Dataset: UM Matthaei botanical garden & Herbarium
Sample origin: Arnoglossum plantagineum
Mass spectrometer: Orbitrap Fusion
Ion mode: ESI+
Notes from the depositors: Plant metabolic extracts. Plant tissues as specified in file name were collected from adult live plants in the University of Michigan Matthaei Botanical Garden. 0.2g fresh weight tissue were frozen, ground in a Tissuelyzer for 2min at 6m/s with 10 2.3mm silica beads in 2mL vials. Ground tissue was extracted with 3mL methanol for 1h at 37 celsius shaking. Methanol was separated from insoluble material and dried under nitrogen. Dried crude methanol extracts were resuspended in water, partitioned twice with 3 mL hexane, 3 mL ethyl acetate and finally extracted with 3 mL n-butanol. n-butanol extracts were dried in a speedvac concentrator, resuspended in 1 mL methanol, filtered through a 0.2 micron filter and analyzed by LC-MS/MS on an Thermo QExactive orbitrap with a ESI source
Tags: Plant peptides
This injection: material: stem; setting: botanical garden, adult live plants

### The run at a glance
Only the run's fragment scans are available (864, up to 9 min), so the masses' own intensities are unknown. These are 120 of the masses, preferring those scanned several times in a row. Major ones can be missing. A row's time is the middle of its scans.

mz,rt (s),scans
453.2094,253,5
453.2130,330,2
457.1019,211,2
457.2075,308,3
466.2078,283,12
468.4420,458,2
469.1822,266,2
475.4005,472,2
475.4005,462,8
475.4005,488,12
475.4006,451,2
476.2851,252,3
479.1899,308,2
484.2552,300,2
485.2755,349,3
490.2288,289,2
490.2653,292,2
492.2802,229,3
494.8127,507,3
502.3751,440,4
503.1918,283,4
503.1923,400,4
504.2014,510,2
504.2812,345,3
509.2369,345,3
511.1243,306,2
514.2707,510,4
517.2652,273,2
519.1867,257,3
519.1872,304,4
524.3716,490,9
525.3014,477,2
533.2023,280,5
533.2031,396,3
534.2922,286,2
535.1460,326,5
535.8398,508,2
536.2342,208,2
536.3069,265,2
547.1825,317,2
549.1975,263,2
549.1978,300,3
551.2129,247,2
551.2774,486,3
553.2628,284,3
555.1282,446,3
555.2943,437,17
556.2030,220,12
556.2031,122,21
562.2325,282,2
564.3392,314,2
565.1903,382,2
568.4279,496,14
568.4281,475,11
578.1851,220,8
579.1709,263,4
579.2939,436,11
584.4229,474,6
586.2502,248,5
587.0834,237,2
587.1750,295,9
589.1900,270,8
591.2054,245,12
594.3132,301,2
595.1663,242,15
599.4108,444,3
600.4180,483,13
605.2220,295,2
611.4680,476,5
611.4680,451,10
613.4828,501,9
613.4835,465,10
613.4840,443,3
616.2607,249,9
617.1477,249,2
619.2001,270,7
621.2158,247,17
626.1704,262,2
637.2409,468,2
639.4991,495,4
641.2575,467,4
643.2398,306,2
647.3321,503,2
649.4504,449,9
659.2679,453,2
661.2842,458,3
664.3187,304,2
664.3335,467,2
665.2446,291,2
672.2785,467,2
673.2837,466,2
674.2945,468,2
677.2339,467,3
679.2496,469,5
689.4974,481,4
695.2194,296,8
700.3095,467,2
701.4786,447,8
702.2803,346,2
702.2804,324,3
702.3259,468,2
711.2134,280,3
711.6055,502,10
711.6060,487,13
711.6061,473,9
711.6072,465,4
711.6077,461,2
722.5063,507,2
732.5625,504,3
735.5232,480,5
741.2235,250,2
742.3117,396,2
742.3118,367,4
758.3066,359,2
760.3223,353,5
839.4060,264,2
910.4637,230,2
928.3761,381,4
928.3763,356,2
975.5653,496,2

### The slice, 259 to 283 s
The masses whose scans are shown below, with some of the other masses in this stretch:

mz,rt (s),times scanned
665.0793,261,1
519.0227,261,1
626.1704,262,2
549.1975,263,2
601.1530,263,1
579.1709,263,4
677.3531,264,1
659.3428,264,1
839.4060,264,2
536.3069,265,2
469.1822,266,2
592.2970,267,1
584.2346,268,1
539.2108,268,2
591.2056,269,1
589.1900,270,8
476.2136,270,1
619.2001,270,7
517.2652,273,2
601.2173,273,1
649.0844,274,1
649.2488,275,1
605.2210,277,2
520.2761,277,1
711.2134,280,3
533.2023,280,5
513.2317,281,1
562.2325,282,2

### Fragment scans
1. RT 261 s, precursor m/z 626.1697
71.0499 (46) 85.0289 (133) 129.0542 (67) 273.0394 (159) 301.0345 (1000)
C27H32NO16+; most likely C27H28O16 as [M+NH4]+. No structure assigned.

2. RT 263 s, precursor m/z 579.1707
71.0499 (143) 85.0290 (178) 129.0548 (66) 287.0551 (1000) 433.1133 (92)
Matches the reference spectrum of Kaempferitrin. Formula C27H30O14, ion [M+H]+, structure CC1OC(Oc2cc(O)c3c(=O)c(OC4OC(C)C(O)C(O)C4O)c(-c4ccc(O)cc4)oc3c2)C(O)C(O)C1O. A positional isomer or stereoisomer could give the same spectrum.

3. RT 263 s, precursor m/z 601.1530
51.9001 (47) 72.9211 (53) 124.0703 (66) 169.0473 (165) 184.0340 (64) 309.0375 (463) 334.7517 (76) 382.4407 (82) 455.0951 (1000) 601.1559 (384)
Appears at about the same time as scan 2, and together they fit one molecule, C27H30O14, as [M+H]+ there and [M+Na]+ here. Peaks explained: 455.0951 C21H20NaO10+, 309.0375 C15H10NaO6+, 169.0473 C6H10NaO4+. [M+Na]+ of C27H30O14: Kaempferitrin, CC1OC(Oc2cc(O)c3c(=O)c(OC4OC(C)C(O)C(O)C4O)c(-c4ccc(O)cc4)oc3c2)C(O)C(O)C1O, or an isomer much like it. Likely class: Flavonoids.
Chance of each structure for C27H30O14 [M+Na]+: Kaempferitrin, CC1OC(Oc2cc(O)c3c(=O)c(OC4OC(C)C(O)C(O)C4O)c(-c4ccc(O)cc4)oc3c2)C(O)C(O)C1O: 37%; CC(O)C1OC(Oc2c(-c3ccc(O)cc3)oc3cc(OC4OC(C)C(O)C(O)C4O)cc(O)c3c2=O)C(O)C1O: 4%; other: 59%

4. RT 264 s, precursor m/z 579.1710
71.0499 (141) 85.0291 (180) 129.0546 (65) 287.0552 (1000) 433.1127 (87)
[M+H]+ of Kaempferitrin (C27H30O14); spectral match. CC1OC(Oc2cc(O)c3c(=O)c(OC4OC(C)C(O)C(O)C4O)c(-c4ccc(O)cc4)oc3c2)C(O)C(O)C1O Isomers are not excluded.

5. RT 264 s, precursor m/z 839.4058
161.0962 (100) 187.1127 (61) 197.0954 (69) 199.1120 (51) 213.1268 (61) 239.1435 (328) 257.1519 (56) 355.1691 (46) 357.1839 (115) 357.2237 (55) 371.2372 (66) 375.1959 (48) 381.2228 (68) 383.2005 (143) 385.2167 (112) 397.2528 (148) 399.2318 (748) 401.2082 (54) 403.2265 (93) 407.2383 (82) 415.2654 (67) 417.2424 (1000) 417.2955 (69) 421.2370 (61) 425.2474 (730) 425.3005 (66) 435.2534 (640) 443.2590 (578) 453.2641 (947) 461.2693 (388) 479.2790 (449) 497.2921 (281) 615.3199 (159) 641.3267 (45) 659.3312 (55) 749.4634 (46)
C42H63O17+; most likely C42H62O17 as [M+H]+. No structure assigned.

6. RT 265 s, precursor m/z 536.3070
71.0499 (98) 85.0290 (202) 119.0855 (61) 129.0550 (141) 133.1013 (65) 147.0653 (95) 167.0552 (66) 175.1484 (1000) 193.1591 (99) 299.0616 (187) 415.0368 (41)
C25H46NO11+; most likely C25H42O11 as [M+NH4]+. No structure assigned.

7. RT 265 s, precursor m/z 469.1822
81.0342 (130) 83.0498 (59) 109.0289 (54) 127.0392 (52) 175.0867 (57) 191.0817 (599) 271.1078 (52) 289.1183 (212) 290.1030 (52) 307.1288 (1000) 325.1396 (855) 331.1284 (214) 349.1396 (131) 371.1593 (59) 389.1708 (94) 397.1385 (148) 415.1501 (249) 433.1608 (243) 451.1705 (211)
Fragment formulas: 325.1396 C15H21N2O6+, 307.1288 C15H19N2O5+, 191.0817 C10H11N2O2+. Ion formula probably C21H29N2O10+.

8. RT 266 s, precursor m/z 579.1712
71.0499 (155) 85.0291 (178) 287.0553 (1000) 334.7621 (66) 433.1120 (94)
Kaempferitrin, C27H30O14, [M+H]+, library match (level 2). SMILES O1C(C)C(O)C(O)C(O)C1Oc1cc(O)c2c(=O)c(OC3OC(C)C(O)C(O)C3O)c(-c3ccc(O)cc3)oc2c1 Isomers are not excluded.

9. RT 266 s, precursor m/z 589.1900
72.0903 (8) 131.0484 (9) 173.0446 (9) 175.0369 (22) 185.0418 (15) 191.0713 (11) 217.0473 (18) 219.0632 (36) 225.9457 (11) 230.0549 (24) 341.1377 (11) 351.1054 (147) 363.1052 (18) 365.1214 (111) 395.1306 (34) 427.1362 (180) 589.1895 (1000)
C27H34NaO13+; most likely C27H34O13 as [M+Na]+. No structure assigned. Likely class: Lignan glycosides.

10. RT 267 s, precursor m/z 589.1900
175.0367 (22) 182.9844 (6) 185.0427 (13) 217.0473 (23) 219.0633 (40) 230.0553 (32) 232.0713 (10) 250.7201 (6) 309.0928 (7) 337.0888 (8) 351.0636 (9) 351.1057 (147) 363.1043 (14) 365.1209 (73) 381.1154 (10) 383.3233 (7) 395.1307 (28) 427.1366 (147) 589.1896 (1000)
C27H34NaO13+; most likely C27H34O13 as [M+Na]+. No structure assigned.

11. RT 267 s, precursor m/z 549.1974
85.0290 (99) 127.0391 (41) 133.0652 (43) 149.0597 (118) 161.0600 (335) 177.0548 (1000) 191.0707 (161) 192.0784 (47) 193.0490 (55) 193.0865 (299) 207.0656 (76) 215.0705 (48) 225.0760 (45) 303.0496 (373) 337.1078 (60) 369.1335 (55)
Fragment formulas: 303.0496 C15H11O7+, 177.0548 C10H9O3+. Composition C27H33O12+; not identified further.

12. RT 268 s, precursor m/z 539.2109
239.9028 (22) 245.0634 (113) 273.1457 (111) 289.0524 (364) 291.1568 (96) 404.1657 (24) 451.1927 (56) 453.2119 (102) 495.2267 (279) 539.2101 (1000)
Fragment formulas: 291.1568 C15H24NaO4+, 289.0524 C9H14NaO9+, 273.1457 C15H22NaO3+, 245.0634 C8H14NaO7+. C24H36NaO12+; most likely C24H36O12 as [M+Na]+. No structure assigned.

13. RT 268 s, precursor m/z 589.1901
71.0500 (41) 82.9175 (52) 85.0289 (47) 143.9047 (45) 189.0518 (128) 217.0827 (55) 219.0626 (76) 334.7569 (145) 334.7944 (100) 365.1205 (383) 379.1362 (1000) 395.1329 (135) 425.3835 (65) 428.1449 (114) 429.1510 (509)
Ion formula probably C27H34NaO13+.

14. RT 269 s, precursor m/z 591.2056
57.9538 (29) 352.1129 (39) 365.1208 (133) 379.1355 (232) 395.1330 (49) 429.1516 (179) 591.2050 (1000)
Assigned ions: 429.1516 C21H26NaO8+, 379.1355 C17H24NaO8+, 365.1208 C16H22NaO8+. Composition C27H36NaO13+; not identified further.

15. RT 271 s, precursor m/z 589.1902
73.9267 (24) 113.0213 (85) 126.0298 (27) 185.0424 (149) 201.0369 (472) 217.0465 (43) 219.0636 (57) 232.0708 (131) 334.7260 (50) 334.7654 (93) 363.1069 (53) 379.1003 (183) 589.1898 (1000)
C27H34NaO13+; most likely C27H34O13 as [M+Na]+. No structure assigned.

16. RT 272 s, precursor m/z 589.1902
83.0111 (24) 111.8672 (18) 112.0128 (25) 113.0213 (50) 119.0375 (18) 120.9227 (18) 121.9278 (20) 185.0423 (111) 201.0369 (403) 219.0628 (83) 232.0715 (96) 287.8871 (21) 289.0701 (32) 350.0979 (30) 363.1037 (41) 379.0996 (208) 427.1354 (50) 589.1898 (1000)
Assigned product ions: 379.0996 C16H20NaO9+, 201.0369 C6H10NaO6+, 185.0423 C6H10NaO5+. C27H34NaO13+; most likely C27H34O13 as [M+Na]+. No structure assigned.

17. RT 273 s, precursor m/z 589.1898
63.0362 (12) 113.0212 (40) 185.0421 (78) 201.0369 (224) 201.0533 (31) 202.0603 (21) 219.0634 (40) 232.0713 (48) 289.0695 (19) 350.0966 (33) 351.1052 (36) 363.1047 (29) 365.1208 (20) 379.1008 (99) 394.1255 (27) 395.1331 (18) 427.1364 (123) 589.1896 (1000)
Ion formula probably C27H34NaO13+.

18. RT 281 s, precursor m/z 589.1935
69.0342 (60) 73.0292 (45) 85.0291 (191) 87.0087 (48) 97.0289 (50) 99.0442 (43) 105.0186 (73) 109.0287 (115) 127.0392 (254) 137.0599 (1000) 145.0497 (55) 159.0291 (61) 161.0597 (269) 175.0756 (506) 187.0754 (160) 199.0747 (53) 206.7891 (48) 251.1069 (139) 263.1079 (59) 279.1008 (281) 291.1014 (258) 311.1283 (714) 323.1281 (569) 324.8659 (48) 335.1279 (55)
Peaks explained: 311.1283 C19H19O4+, 137.0599 C8H9O2+. Composition C29H33O13+; not identified further.

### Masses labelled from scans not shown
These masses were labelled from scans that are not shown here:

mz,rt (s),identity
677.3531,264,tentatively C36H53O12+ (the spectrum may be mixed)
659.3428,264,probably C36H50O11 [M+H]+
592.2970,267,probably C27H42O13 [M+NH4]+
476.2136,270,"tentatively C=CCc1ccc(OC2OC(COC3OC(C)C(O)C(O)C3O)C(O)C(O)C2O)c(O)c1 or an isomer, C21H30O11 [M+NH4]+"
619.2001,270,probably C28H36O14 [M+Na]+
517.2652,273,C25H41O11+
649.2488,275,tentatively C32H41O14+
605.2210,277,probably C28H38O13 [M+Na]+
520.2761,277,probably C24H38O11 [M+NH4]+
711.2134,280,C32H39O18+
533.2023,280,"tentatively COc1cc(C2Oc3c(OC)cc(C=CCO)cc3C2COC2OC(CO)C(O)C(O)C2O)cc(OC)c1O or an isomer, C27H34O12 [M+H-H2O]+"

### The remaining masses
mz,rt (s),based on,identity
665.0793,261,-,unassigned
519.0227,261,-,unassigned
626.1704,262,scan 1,probably C27H28O16 [M+NH4]+
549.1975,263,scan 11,C27H33O12+
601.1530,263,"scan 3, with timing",probably [M+Na]+ of the molecule that gives 579.1709 (putatively Kaempferitrin or an isomer)
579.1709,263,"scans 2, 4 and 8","putatively Kaempferitrin or an isomer, C27H30O14 [M+H]+"
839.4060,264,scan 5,probably C42H62O17 [M+H]+
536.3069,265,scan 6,probably C25H42O11 [M+NH4]+
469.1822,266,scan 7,tentatively C21H29N2O10+
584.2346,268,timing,probably [M+NH4]+ of the molecule that gives 589.1900 (C27H34O13)
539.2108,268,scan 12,probably C24H36O12 [M+Na]+
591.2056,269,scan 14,C27H36NaO13+
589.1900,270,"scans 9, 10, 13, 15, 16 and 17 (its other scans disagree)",probably C27H34O13 [M+Na]+
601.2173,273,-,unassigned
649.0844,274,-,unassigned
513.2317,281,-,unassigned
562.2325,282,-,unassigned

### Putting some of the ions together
- At 263 s, 2 masses probably come from one molecule, putatively Kaempferitrin or an isomer (C27H30O14): 579.1709 [M+H]+ and 601.1530 [M+Na]+.
- At 270 s, 2 masses probably come from one molecule, C27H34O13: 589.1900 [M+Na]+ and 584.2346 [M+NH4]+.